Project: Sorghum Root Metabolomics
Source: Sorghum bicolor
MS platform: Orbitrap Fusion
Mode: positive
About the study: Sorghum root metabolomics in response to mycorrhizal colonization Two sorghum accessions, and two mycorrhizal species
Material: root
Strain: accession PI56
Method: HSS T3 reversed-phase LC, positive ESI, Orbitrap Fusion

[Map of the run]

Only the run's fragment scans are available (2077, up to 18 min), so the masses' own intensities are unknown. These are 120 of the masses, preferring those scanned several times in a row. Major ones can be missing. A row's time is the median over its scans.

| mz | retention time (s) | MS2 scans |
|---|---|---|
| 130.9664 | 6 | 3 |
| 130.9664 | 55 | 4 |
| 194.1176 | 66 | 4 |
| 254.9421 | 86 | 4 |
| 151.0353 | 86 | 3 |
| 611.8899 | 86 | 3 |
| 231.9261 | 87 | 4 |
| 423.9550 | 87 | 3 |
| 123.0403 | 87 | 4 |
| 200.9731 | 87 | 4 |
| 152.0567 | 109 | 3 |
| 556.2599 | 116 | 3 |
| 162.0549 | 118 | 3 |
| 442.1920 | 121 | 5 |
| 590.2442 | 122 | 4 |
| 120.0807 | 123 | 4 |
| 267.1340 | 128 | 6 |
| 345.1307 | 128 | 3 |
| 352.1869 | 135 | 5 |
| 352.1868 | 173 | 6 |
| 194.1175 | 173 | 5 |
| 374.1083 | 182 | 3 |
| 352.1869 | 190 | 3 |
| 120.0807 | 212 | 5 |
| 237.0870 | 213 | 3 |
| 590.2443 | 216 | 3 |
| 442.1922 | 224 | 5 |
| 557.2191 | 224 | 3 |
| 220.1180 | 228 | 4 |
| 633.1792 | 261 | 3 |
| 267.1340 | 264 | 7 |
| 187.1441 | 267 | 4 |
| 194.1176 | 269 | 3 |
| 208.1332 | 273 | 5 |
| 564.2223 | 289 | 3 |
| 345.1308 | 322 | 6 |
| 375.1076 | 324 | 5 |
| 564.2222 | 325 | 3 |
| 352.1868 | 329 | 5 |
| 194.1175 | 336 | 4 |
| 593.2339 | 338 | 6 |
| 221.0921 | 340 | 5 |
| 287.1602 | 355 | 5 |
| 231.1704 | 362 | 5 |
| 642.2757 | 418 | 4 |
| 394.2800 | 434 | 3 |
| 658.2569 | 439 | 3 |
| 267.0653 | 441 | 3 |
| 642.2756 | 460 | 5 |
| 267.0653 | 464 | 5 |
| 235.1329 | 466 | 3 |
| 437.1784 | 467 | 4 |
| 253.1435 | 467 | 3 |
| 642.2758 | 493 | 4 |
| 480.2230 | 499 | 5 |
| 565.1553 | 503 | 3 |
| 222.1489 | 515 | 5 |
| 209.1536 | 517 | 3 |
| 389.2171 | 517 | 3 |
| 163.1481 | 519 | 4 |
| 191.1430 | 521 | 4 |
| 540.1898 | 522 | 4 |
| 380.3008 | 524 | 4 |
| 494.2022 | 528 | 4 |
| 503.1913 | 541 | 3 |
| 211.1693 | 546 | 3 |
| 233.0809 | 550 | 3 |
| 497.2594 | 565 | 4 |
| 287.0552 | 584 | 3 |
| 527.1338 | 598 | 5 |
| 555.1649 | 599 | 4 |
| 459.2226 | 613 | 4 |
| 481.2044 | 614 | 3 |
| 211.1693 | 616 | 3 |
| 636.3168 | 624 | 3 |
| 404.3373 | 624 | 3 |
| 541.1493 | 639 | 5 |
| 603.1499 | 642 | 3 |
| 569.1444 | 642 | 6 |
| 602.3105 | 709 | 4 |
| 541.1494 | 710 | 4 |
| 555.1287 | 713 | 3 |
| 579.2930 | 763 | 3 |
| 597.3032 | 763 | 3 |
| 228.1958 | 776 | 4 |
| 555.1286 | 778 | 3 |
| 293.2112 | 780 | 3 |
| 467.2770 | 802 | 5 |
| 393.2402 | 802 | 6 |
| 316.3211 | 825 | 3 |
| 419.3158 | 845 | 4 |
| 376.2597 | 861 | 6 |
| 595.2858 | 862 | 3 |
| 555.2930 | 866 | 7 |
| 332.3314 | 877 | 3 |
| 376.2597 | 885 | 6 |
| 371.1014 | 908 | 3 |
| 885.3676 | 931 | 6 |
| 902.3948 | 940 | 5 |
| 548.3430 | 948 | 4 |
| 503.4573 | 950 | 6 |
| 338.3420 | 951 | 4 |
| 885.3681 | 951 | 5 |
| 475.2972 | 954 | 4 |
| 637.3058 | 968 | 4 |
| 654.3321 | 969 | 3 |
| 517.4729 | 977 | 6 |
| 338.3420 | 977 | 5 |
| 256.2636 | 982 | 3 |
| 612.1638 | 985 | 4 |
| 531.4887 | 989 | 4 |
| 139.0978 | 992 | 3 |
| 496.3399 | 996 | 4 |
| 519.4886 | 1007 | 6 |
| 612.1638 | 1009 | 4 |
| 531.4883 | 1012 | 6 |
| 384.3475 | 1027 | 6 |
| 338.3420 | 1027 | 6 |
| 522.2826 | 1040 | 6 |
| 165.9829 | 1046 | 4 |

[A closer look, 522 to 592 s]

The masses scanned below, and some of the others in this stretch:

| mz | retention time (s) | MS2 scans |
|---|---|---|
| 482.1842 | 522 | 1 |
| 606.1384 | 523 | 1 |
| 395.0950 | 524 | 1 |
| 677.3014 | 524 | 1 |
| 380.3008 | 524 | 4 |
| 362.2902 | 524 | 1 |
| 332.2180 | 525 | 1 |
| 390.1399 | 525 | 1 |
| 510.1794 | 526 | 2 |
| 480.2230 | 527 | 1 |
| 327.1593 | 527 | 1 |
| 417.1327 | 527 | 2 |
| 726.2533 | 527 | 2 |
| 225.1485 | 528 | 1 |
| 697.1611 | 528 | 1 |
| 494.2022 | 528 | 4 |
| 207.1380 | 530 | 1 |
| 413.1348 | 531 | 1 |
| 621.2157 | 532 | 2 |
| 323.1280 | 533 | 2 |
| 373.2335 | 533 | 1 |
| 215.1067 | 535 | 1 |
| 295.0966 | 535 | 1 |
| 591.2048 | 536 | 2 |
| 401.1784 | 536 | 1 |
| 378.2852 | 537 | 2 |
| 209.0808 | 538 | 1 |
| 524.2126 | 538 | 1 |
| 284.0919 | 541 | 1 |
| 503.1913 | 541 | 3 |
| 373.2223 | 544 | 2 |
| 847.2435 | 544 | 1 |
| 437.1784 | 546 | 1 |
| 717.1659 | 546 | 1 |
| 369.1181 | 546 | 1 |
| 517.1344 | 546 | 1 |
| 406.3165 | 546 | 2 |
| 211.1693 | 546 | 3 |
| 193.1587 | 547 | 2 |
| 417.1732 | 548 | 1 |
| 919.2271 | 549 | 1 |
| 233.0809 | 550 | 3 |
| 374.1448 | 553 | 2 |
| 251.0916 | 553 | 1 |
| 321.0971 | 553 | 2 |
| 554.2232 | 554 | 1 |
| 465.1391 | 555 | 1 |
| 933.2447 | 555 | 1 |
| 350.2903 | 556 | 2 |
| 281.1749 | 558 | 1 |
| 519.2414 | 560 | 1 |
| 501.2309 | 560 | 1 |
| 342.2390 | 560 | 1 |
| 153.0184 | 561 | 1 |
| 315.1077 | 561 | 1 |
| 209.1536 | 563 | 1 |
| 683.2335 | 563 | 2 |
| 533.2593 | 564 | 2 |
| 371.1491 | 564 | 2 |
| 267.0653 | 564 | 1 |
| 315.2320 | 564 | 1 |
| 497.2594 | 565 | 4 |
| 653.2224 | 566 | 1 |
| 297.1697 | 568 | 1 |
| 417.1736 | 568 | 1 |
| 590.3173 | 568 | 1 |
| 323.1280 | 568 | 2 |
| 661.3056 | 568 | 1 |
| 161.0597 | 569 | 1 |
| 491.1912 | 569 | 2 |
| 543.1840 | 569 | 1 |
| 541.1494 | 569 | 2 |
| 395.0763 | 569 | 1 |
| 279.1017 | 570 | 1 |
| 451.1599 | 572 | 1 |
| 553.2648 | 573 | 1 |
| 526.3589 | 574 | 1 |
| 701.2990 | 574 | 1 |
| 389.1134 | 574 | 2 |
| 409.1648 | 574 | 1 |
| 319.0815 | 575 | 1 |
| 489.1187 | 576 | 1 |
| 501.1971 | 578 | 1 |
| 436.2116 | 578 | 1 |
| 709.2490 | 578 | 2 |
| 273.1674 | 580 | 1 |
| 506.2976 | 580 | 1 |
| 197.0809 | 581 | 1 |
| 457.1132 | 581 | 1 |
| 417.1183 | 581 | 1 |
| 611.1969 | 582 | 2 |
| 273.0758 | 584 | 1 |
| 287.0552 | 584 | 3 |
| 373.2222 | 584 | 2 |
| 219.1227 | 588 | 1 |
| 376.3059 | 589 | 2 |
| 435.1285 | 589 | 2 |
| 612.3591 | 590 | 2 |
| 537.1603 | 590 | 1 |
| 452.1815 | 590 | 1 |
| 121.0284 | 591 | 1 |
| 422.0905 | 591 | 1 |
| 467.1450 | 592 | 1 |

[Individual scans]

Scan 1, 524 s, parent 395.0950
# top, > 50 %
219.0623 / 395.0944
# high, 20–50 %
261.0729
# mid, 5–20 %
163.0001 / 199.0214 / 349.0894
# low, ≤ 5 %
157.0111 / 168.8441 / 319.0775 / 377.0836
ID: [M+Na]+, C16H20O10, O=C(OCC(O)COC1OC(C(=O)O)C(O)C(O)C1O)c1ccccc1, 6-(3-benzoyloxy-2-hydroxypropoxy)-3,4,5-trihydroxyoxane-2-carboxylic acid [level 2] Isomers are not excluded. Belongs to Organooxygen compounds.
Peaks:
163.0001: C6H4NaO4+
219.0623: C10H12NaO4+
261.0729: C12H14NaO5+
319.0775: C14H16NaO7+ loss of C2H4O3
377.0836: C16H18NaO9+ loss of H2O
395.0944: precursor

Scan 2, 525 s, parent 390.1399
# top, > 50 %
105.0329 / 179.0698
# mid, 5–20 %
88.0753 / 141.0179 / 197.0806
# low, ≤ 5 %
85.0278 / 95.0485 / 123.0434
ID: Elutes with scan 1, and the two masses fit one molecule, C16H20O10, as [M+Na]+ there and [M+NH4]+ here. The ion is then C16H24NO10+.
Peaks:
105.0329: C7H5O+
141.0179: C6H5O4+
179.0698: C10H11O3+
197.0806: C10H13O4+

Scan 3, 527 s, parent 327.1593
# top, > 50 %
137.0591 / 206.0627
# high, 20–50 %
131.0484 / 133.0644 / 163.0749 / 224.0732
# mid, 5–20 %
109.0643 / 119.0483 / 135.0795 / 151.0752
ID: Ion formula C20H23O4+; adduct and structure open. (p = 1.00).
Peaks:
109.0643: C7H9O+
119.0483: C8H7O+
131.0484: C9H7O+
133.0644: C9H9O+
135.0795: C9H11O+
137.0591: C8H9O2+
151.0752: C9H11O2+
163.0749: C10H11O2+
Candidates for C20H26O6 [M+H-2H2O]+, with the chance of each:
Secoisolariciresinol, COc1cc(CC(CO)C(CO)Cc2ccc(O)c(OC)c2)ccc1O, p=0.22
COc1ccc(CC(CO)C(CO)Cc2ccc(O)c(OC)c2)cc1O (in silico), p=0.03
something else, p=0.75

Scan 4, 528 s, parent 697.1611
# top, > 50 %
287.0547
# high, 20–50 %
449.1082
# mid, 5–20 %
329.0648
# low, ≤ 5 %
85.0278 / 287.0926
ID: Likely formula C30H32O19 ([M+H]+, ion C30H33O19+). (p = 0.94). Likely class: Flavonoids.
Peaks:
287.0547: C15H11O6+
329.0648: C17H13O7+
Candidates for C30H32O19 [M+H]+, with the chance of each:
O=C(O)CC(=O)OCC1OC(OCC2OC(Oc3c(-c4ccc(O)cc4)oc4cc(O)cc(O)c4c3=O)C(O)C(O)C2O)C(O)C(O)C1O (in silico), p=0.09
O=C(O)CC(=O)OCC1OC(Oc2c(-c3ccc(OC4OC(CO)C(O)C(O)C4O)cc3)oc3cc(O)cc(O)c3c2=O)C(O)C(O)C1O (in silico), p=0.04
Kaempferol 3-(6''-malonylglucoside)-7-glucoside, O=C(O)CC(=O)OCC1OC(Oc2c(-c3ccc(O)cc3)oc3cc(OC4OC(CO)C(O)C(O)C4O)cc(O)c3c2=O)C(O)C(O)C1O, p=0.04
something else, p=0.83

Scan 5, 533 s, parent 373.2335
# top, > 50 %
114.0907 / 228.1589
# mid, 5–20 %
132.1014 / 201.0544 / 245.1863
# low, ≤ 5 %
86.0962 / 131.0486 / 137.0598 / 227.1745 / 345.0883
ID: Likely formula C18H32N2O6 ([M+H]+, ion C18H33N2O6+). (p = 0.94).
Peaks:
86.0962: C5H12N+
114.0907: C6H12NO+
131.0486: C9H7O+
132.1014: C6H14NO2+
201.0544: C12H9O3+
227.1745: C12H23N2O2+
228.1589: C12H22NO3+

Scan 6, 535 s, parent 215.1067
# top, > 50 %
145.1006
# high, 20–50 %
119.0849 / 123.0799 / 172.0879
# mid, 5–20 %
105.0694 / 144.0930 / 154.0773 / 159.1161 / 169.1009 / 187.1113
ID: Ion formula C14H15O2+; adduct and structure open. (p = 1.00).
Peaks:
105.0694: C8H9+
119.0849: C9H11+ loss of C5H4O2
123.0799: C8H11O+ loss of C6H4O
144.0930: C11H12+•
145.1006: C11H13+ loss of C3H2O2
154.0773: C12H10+•
159.1161: C12H15+ loss of C2O2
169.1009: C13H13+ loss of CH2O2
172.0879: C12H12O+•
187.1113: C13H15O+ loss of CO

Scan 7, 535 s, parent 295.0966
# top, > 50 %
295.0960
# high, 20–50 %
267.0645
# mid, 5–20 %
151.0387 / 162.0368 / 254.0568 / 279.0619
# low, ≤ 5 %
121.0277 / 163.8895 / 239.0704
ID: Ion formula C18H15O4+; adduct and structure open. (p = 0.94).
Peaks:
121.0277: C7H5O2+
151.0387: C8H7O3+
254.0568: C15H10O4+•
267.0645: C16H11O4+ loss of C2H4
295.0960: precursor
Candidates for C18H14O4 [M+H]+, with the chance of each:
2-(3,5-dihydroxy-4-prop-1-en-2-ylphenyl)chromen-4-one, C=C(C)c1c(O)cc(-c2cc(=O)c3ccccc3o2)cc1O, p=0.20
something else, p=0.80

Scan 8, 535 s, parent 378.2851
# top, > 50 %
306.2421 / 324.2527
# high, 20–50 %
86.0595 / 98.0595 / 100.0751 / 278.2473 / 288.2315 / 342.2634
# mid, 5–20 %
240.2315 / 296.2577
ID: Ion formula C19H40NO6+; adduct and structure open. (p = 0.99).
Peaks:
86.0595: C4H8NO+
98.0595: C5H8NO+
100.0751: C5H10NO+
240.2315: C15H30NO+
278.2473: C18H32NO+
288.2315: C19H30NO+
296.2577: C18H34NO2+
306.2421: C19H32NO2+
324.2527: C19H34NO3+ loss of 3 H2O

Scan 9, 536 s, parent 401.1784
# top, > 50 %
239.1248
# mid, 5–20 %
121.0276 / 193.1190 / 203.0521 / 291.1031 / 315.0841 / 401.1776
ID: Likely formula C17H30O9 ([M+Na]+, ion C17H30NaO9+). (p = 0.91).
Peaks:
121.0276: C7H5O2+
193.1190: C10H18NaO2+
203.0521: C6H12NaO6+
239.1248: C11H20NaO4+
291.1031: C10H20NaO8+
401.1776: precursor

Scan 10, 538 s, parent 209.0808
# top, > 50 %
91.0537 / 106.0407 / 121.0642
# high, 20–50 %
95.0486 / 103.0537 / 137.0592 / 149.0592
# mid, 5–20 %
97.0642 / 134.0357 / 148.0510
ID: Ion formula C11H13O4+; adduct and structure open. (p = 1.00).
Peaks:
91.0537: C7H7+
95.0486: C6H7O+
97.0642: C6H9O+
103.0537: C8H7+
106.0407: C7H6O+•
121.0642: C8H9O+ loss of C3H4O3
134.0357: C8H6O2+•
137.0592: C8H9O2+ loss of C3H4O2
148.0510: C9H8O2+•
149.0592: C9H9O2+ loss of C2H4O2

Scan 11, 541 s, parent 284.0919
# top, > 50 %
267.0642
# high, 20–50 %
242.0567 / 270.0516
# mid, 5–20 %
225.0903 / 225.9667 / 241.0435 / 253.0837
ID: Best ion formula, uncertain: C16H14NO4+. (p = 0.83).
Peaks:
225.0903: C15H13O2+ loss of CHNO2
242.0567: C14H10O4+•
267.0642: C16H11O4+ loss of NH3

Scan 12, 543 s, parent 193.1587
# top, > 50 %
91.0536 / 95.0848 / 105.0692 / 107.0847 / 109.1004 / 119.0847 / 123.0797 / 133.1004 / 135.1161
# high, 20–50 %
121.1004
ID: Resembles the [M+H-2H2O]+ spectrum of Dihydrojasmonic Acid (CCCCCC1C(=O)CCC1CC(=O)O, m/z 177.1274); the precursor differs by +CH4. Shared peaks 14, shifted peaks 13. Ion formula C13H21O+. The formula is firmer than the structure.
Peaks:
91.0536: C7H7+
95.0848: C7H11+ loss of C6H10O
105.0692: C8H9+ loss of C5H12O
107.0847: C8H11+ loss of C5H10O
109.1004: C8H13+ loss of C5H8O
119.0847: C9H11+ loss of C4H10O
121.1004: C9H13+ loss of C4H8O
123.0797: C8H11O+ loss of C5H10
133.1004: C10H13+ loss of C3H8O
135.1161: C10H15+ loss of C3H6O

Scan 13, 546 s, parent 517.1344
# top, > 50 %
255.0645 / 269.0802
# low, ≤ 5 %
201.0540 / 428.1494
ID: Ion formula C25H25O12+; adduct and structure open. (p = 0.98).
Peaks:
201.0540: C12H9O3+
255.0645: C15H11O4+
269.0802: C16H13O4+
Candidates for C25H24O12 [M+H]+, with the chance of each:
6'-Malonyl Ononin, COc1ccc(-c2coc3cc(OC4OC(COC(=O)CC(=O)O)C(O)C(O)C4O)ccc3c2=O)cc1, p=0.13
Cc1ccc(-c2coc3cc(OC4OC(COC(=O)CC(=O)O)C(O)C(O)C4O)cc(O)c3c2=O)cc1, p=0.11
4-Malonyl ononin (NMR), COc1ccc(-c2coc3cc(OC4OC(CO)C(OC(=O)CC(=O)O)C(O)C4O)ccc3c2=O)cc1, p=0.04
something else, p=0.72

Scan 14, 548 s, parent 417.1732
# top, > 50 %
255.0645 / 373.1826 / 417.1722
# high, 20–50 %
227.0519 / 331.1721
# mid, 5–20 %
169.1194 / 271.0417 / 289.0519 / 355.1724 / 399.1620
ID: Likely formula C17H30O10 ([M+Na]+, ion C17H30NaO10+). (p = 0.96). Likely class: Fatty Acyls.
Peaks:
169.1194: C8H18NaO2+
227.0519: C8H12NaO6+
271.0417: C9H12NaO8+
289.0519: C9H14NaO9+
331.1721: C14H28NaO7+ loss of C3H2O3
373.1826: C16H30NaO8+ loss of CO2
417.1722: precursor

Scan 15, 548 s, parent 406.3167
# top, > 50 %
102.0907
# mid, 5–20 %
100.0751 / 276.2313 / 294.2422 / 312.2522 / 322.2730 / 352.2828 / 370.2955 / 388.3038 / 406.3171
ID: Ion formula C21H44NO6+; adduct and structure open. (p = 0.95). Likely class: Fatty Acyls.
Peaks:
100.0751: C5H10NO+
102.0907: C5H12NO+
276.2313: C18H30NO+
294.2422: C18H32NO2+
312.2522: C18H34NO3+
322.2730: C20H36NO2+
352.2828: C21H38NO3+ loss of 3 H2O
388.3038: C21H42NO5+ loss of H2O
406.3171: precursor

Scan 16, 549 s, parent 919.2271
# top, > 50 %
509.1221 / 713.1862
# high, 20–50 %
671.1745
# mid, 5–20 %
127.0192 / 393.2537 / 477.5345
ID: Best ion formula, uncertain: C43H44NaO21+. (p = 0.62).
Peaks:
509.1221: C30H21O8+

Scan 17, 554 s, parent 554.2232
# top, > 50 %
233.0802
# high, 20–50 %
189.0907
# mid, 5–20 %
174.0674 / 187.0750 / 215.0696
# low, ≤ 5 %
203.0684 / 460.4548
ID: Likely formula C26H32O12 ([M+NH4]+, ion C26H36NO12+). (p = 0.99). Likely class: Lignan glycosides.
Peaks:
187.0750: C12H11O2+
189.0907: C12H13O2+
203.0684: C12H11O3+
215.0696: C13H11O3+
233.0802: C13H13O4+

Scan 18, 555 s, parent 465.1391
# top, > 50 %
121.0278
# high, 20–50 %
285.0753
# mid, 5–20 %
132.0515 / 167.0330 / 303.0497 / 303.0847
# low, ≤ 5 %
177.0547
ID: Likely formula C22H24O11 ([M+H]+, ion C22H25O11+). (p = 0.91).
Peaks:
121.0278: C7H5O2+
167.0330: C8H7O4+
177.0547: C10H9O3+
285.0753: C16H13O5+
303.0847: C16H15O6+

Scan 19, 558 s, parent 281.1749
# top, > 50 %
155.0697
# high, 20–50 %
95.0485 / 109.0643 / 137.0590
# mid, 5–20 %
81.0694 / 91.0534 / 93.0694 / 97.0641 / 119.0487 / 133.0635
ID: Likely formula C16H24O4 ([M+H]+, ion C16H25O4+). (p = 0.92).
Peaks:
81.0694: C6H9+
91.0534: C7H7+
93.0694: C7H9+
95.0485: C6H7O+
97.0641: C6H9O+
109.0643: C7H9O+
119.0487: C8H7O+
133.0635: C9H9O+
137.0590: C8H9O2+
155.0697: C8H11O3+

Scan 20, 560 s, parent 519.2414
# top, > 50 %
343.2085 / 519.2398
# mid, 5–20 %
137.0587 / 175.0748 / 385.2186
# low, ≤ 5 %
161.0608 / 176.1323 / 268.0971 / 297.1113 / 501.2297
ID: Likely formula C22H40O12 ([M+Na]+, ion C22H40NaO12+). (p = 0.96).
Peaks:
137.0587: C8H9O2+
175.0748: C11H11O2+
343.2085: C16H32NaO6+
385.2186: C18H34NaO7+
501.2297: C22H38NaO11+ loss of H2O
519.2398: precursor

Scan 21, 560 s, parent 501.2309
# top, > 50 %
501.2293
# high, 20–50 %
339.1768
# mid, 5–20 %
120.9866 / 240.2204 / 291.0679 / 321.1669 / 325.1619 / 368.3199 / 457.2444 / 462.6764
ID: Ion formula C22H38NaO11+; adduct and structure open. A better scan would help confirm this.

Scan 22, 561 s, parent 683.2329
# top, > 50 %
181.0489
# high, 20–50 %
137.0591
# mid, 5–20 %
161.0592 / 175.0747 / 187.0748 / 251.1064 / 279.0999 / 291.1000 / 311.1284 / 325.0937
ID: Ion formula C35H39O14+; adduct and structure open. (p = 0.99).
Peaks:
137.0591: C8H9O2+
161.0592: C10H9O2+
175.0747: C11H11O2+
181.0489: C9H9O4+
187.0748: C12H11O2+
251.1064: C17H15O2+
279.0999: C18H15O3+
291.1000: C19H15O3+

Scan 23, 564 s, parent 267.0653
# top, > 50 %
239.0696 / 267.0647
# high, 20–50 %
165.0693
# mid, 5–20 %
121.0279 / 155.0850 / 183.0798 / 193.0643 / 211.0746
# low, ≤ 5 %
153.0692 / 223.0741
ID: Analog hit: 1-Hydroxyanthraquinone | O=C1c2ccccc2C(=O)c2c(O)cccc21 | [M+H]+ | delta +42.0106 | +C2H2O. (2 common, 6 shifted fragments) Ion C16H11O4+, neutral C16H10O4. The link is tentative.
Peaks:
153.0692: C12H9+
183.0798: C13H11O+ loss of C3O3
193.0643: C14H9O+ loss of C2H2O3
211.0746: C14H11O2+ loss of C2O2
223.0741: C15H11O2+ loss of CO2
239.0696: C15H11O3+ loss of CO
267.0647: precursor

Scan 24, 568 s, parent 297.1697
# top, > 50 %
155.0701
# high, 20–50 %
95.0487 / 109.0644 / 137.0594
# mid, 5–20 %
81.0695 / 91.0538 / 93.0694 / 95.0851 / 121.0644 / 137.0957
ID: Ion formula C16H25O5+; adduct and structure open. (p = 0.99).
Peaks:
81.0695: C6H9+
91.0538: C7H7+
93.0694: C7H9+
95.0487: C6H7O+
95.0851: C7H11+
109.0644: C7H9O+
121.0644: C8H9O+
137.0594: C8H9O2+
137.0957: C9H13O+
155.0701: C8H11O3+

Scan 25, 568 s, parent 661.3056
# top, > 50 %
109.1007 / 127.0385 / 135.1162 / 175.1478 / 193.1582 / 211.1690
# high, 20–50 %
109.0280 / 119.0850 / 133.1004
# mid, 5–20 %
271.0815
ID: Ion formula C31H49O15+; adduct and structure open. (p = 0.97).
Peaks:
109.0280: C6H5O2+
109.1007: C8H13+
119.0850: C9H11+
127.0385: C6H7O3+
133.1004: C10H13+
135.1162: C10H15+
175.1478: C13H19+
193.1582: C13H21O+
211.1690: C13H23O2+

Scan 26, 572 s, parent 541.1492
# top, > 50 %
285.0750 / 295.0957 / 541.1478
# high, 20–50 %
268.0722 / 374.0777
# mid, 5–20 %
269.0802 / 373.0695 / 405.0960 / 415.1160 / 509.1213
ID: Precursor loses CH4O to 509.1213. Formula: undetermined. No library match.

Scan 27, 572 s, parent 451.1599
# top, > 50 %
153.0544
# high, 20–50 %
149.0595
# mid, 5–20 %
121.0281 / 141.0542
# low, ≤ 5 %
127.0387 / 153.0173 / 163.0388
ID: Ion formula C22H27O10+; adduct and structure open. (p = 0.99). Likely class: Flavonoids.
Peaks:
121.0281: C7H5O2+
141.0542: C7H9O3+
149.0595: C9H9O2+
153.0544: C8H9O3+

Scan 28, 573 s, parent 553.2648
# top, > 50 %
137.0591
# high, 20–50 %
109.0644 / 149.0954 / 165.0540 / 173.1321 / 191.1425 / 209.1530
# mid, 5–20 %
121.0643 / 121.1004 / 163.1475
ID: Ion formula C28H41O11+; adduct and structure open. (p = 0.95).
Peaks:
109.0644: C7H9O+
121.0643: C8H9O+
121.1004: C9H13+
137.0591: C8H9O2+
149.0954: C10H13O+
163.1475: C12H19+
165.0540: C9H9O3+
173.1321: C13H17+
191.1425: C13H19O+
209.1530: C13H21O2+

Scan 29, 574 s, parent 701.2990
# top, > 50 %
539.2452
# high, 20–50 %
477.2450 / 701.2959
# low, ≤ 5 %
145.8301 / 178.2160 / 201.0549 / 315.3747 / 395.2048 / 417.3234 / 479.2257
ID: Likely formula C31H50O16 ([M+Na]+, ion C31H50NaO16+). (p = 0.98).
Peaks:
395.2048: C21H31O7+
701.2959: precursor

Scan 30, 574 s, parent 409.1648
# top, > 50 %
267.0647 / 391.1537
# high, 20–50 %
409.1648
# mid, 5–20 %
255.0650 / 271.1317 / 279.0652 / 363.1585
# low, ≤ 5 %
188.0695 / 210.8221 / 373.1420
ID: Ion formula C24H25O6+; adduct and structure open.

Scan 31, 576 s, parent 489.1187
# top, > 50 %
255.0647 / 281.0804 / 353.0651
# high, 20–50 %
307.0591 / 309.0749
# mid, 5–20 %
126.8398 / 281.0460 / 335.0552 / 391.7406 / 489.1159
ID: Candidate ion formulas, none certain: C22H26NaO9S+ 0.12. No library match.

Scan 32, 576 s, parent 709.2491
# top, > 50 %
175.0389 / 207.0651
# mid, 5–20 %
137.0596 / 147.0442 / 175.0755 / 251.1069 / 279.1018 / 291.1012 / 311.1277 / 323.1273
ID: Ion formula C37H41O14+; adduct and structure open. (p = 0.96). Likely class: 2-arylbenzofuran flavonoids.
Peaks:
137.0596: C8H9O2+
147.0442: C9H7O2+
175.0389: C10H7O3+
175.0755: C11H11O2+
207.0651: C11H11O4+
291.1012: C19H15O3+
323.1273: C20H19O4+

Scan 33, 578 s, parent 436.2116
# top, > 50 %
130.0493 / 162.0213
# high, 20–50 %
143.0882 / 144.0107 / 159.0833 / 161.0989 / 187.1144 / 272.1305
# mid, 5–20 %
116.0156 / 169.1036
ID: Likely formula C18H33N3O7S ([M+H]+, ion C18H34N3O7S+). (p = 0.96). Likely class: Carboxylic acids and derivatives.
Peaks:
116.0156: C4H6NOS+
130.0493: C5H8NO3+
143.0882: C8H15S+
144.0107: C5H6NO2S+
159.0833: C8H15OS+
161.0989: C8H17OS+
162.0213: C5H8NO3S+
169.1036: C10H17S+
187.1144: C10H19OS+
272.1305: C13H22NO3S+

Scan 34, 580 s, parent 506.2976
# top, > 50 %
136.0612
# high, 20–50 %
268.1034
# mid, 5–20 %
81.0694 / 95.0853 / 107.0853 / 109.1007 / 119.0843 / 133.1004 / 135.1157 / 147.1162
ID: Likely formula C25H39N5O6 ([M+H]+, ion C25H40N5O6+). (p = 0.96).
Peaks:
81.0694: C6H9+
95.0853: C7H11+
107.0853: C8H11+
109.1007: C8H13+
119.0843: C9H11+
133.1004: C10H13+
135.1157: C10H15+
136.0612: C5H6N5+
147.1162: C11H15+
268.1034: C10H14N5O4+

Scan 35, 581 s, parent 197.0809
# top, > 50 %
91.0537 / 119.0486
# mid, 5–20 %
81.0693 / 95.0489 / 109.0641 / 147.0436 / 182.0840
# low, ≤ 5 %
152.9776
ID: Likely formula C10H12O4 ([M+H]+, ion C10H13O4+). (p = 0.77).
Peaks:
81.0693: C6H9+
91.0537: C7H7+
95.0489: C6H7O+
109.0641: C7H9O+ loss of C3H4O3
119.0486: C8H7O+ loss of C2H6O3
147.0436: C9H7O2+

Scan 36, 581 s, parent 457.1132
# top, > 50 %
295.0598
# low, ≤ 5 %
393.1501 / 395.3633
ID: Best ion formula, uncertain: C23H21O10+.

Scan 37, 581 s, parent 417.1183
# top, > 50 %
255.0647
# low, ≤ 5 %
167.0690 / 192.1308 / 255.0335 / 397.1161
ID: [M+H]+ of C21H20O9; a weak lead is Daidzin, O=c1c(-c2ccc(O)cc2)coc2cc(OC3OC(CO)C(O)C(O)C3O)ccc12 or something close to it. (p = 0.52).
Peaks:
255.0647: C15H11O4+
Candidates for C21H20O9 [M+H]+, with the chance of each:
Daidzin, O=c1c(-c2ccc(O)cc2)coc2cc(OC3OC(CO)C(O)C(O)C3O)ccc12, p=0.36
something else, p=0.64

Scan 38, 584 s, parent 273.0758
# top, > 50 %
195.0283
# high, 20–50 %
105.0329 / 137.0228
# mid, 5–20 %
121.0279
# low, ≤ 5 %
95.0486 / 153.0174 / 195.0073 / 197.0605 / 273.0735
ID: Likely formula C15H12O5 ([M+H]+, ion C15H13O5+). (p = 1.00). Likely class: Benzene and substituted derivatives.
Peaks:
105.0329: C7H5O+
121.0279: C7H5O2+
137.0228: C7H5O3+
153.0174: C7H5O4+
195.0283: C9H7O5+ loss of C6H6
273.0735: precursor
Candidates for C15H12O5 [M+H]+, with the chance of each:
2-(4-benzoyl-3-hydroxyphenoxy)acetic acid, O=C(O)COc1ccc(C(=O)c2ccccc2)c(O)c1 (in silico), p=0.18
1-(2-benzoyl-3,5-dihydroxyphenyl)-2-hydroxyethanone, O=C(CO)c1cc(O)cc(O)c1C(=O)c1ccccc1, p=0.11
something else, p=0.71

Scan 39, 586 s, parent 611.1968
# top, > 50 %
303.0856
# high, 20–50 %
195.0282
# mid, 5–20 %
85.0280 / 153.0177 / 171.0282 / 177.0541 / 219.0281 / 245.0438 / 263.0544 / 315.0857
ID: [M+H]+ of C28H34O15: Neohesperidin, COc1ccc(C2CC(=O)c3c(O)cc(OC4OC(CO)C(O)C(O)C4OC4OC(C)C(O)C(O)C4O)cc3O2)cc1O, or an isomer much like it. (p = 0.95). Likely class: Flavonoids.
Peaks:
85.0280: C4H5O2+
153.0177: C7H5O4+
171.0282: C7H7O5+
177.0541: C10H9O3+
195.0282: C9H7O5+
219.0281: C11H7O5+
245.0438: C13H9O5+
263.0544: C13H11O6+
303.0856: C16H15O6+
315.0857: C17H15O6+

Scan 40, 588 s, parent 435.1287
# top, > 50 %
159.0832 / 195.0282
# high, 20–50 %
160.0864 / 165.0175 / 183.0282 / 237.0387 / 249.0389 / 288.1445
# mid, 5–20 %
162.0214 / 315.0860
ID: Likely formula C21H22O10 ([M+H]+, ion C21H23O10+). (p = 0.89).
Peaks:
165.0175: C8H5O4+
183.0282: C8H7O5+
195.0282: C9H7O5+
237.0387: C11H9O6+
249.0389: C12H9O6+

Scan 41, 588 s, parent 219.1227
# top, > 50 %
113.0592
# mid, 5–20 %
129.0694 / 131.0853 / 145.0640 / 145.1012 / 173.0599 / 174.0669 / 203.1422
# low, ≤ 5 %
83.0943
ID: Likely formula C10H18O5 ([M+H]+, ion C10H19O5+). (p = 0.98).
Peaks:
113.0592: C6H9O2+
129.0694: C10H9+
Candidates for C10H18O5 [M+H]+, with the chance of each:
2-[2-(2-hydroxyethoxy)ethoxy]ethyl 2-methylprop-2-enoate, C=C(C)C(=O)OCCOCCOCCO, p=0.09
O=C(OCCOCCOCCO)C1CC1 (in silico), p=0.05
something else, p=0.86

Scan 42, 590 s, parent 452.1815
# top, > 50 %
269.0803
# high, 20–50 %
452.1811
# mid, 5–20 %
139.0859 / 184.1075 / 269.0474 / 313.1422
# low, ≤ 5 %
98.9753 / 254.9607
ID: Candidate ion formulas, none certain: C24H26N3O6+ 0.69. Top candidate: [M+H]+ of C24H25N3O6. If C24H26N3O6+: fragment formulas: 313.1422 C19H21O4+, 269.0803 C16H13O4+, 184.1075 C8H14N3O2+, 139.0859 C7H11N2O+. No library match.

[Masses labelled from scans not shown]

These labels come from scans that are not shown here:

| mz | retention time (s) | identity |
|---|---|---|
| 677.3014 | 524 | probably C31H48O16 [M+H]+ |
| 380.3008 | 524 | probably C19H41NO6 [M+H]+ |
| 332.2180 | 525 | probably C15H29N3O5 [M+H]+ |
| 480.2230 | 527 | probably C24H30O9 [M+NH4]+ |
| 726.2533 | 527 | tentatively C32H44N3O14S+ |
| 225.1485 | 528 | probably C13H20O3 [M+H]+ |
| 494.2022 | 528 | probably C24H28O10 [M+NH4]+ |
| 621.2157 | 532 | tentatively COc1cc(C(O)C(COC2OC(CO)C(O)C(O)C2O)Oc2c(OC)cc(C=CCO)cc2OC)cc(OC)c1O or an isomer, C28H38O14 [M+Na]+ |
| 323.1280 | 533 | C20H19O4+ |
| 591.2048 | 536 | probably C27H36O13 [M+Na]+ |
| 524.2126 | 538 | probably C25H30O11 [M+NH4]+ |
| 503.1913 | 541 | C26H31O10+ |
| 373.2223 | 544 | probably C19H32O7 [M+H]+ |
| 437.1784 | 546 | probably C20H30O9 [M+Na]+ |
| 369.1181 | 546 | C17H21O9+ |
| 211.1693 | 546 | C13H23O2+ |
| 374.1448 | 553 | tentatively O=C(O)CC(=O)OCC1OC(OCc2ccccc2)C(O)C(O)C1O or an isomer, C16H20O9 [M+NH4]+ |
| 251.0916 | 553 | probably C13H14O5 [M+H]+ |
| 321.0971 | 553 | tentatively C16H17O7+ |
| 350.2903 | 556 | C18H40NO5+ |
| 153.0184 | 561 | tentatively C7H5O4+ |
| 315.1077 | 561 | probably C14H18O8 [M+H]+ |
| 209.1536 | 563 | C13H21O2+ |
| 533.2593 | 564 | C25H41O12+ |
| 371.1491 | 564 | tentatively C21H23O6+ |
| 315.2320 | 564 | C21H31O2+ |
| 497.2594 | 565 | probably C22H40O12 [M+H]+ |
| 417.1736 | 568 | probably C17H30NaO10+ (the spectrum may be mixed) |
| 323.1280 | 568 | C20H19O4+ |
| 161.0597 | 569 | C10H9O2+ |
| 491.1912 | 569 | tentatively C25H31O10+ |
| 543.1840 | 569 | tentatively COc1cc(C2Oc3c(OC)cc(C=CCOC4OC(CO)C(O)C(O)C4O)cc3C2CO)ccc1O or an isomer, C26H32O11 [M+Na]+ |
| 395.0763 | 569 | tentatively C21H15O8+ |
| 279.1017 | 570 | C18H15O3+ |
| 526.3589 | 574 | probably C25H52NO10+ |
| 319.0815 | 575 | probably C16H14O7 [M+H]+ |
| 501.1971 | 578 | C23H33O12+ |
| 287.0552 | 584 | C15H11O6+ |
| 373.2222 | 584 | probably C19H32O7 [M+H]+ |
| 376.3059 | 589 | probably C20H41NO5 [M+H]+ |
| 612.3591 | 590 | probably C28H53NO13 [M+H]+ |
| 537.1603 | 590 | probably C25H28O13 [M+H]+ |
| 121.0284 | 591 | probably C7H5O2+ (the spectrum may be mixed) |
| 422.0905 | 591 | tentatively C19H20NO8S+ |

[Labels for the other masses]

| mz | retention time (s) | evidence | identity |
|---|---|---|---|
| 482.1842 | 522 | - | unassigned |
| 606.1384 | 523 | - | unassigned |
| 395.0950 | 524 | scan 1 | putatively 6-(3-benzoyloxy-2-hydroxypropoxy)-3,4,5-trihydroxyoxane-2-carboxylic acid or an isomer, C16H20O10 [M+Na]+ |
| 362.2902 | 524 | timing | probably [M+H-H2O]+ of the molecule that gives 380.3008 (C19H41NO6) |
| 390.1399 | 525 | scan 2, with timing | probably [M+NH4]+ of the molecule that gives 395.0950 (C16H20O10) |
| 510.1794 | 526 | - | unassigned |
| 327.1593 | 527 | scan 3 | C20H23O4+ |
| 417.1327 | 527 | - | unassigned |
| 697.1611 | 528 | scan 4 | probably C30H32O19 [M+H]+ |
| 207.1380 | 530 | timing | probably [M+H-H2O]+ of the molecule that gives 225.1485 (C13H20O3) |
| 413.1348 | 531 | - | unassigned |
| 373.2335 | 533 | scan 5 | probably C18H32N2O6 [M+H]+ |
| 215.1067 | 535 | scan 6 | C14H15O2+ |
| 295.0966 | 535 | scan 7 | C18H15O4+ |
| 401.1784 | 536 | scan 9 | probably C17H30O9 [M+Na]+ |
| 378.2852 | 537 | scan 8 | C19H40NO6+ |
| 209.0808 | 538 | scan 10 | C11H13O4+ |
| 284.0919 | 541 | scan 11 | tentatively C16H14NO4+ |
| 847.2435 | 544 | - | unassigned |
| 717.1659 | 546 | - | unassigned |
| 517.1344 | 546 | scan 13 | C25H25O12+ |
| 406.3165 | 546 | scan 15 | C21H44NO6+ |
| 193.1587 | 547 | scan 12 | C13H21O+ |
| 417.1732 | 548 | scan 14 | probably C17H30O10 [M+Na]+ |
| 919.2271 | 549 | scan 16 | tentatively C43H44NaO21+ |
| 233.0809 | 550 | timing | probably [M+H-H2O]+ of the molecule that gives 251.0916 (C13H14O5) |
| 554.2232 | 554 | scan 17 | probably C26H32O12 [M+NH4]+ |
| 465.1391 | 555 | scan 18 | probably C22H24O11 [M+H]+ |
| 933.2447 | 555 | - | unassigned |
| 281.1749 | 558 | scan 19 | probably C16H24O4 [M+H]+ |
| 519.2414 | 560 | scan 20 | probably C22H40O12 [M+Na]+ |
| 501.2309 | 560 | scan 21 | probably C22H38NaO11+ |
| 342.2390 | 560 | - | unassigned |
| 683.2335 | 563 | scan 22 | C35H39O14+ |
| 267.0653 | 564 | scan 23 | probably C16H10O4 [M+H]+ |
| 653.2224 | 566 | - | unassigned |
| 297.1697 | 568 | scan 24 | C16H25O5+ |
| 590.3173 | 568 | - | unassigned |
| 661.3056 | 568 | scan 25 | C31H49O15+ |
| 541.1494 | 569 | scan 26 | unassigned |
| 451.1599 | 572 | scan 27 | C22H27O10+ |
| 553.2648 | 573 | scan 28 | C28H41O11+ |
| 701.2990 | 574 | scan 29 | probably C31H50O16 [M+Na]+ |
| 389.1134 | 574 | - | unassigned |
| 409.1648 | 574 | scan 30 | probably C24H25O6+ |
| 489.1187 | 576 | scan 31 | unassigned |
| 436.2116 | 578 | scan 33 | probably C18H33N3O7S [M+H]+ |
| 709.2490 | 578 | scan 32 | C37H41O14+ |
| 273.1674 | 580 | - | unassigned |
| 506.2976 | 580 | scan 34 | probably C25H39N5O6 [M+H]+ |
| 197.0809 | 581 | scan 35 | probably C10H12O4 [M+H]+ |
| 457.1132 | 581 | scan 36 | tentatively C23H21O10+ |
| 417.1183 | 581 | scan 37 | tentatively Daidzin or an isomer, C21H20O9 [M+H]+ |
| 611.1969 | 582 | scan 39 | Neohesperidin or an isomer, C28H34O15 [M+H]+ |
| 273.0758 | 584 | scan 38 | probably C15H12O5 [M+H]+ |
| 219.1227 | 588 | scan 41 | probably C10H18O5 [M+H]+ |
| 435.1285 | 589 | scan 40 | probably C21H22O10 [M+H]+ |
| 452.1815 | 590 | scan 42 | unassigned |
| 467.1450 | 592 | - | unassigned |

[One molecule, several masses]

- At 524 s, 2 masses probably come from one molecule, putatively 6-(3-benzoyloxy-2-hydroxypropoxy)-3,4,5-trihydroxyoxane-2-carboxylic acid or an isomer (C16H20O10): 395.0950 [M+Na]+ and 390.1399 [M+NH4]+.
- At 524 s, 2 masses probably come from one molecule, C19H41NO6: 380.3008 [M+H]+ and 362.2902 [M+H-H2O]+.
- At 528 s, 2 masses probably come from one molecule, C13H20O3: 225.1485 [M+H]+ and 207.1380 [M+H-H2O]+.
- At 553 s, 2 masses probably come from one molecule, C13H14O5: 251.0916 [M+H]+ and 233.0809 [M+H-H2O]+.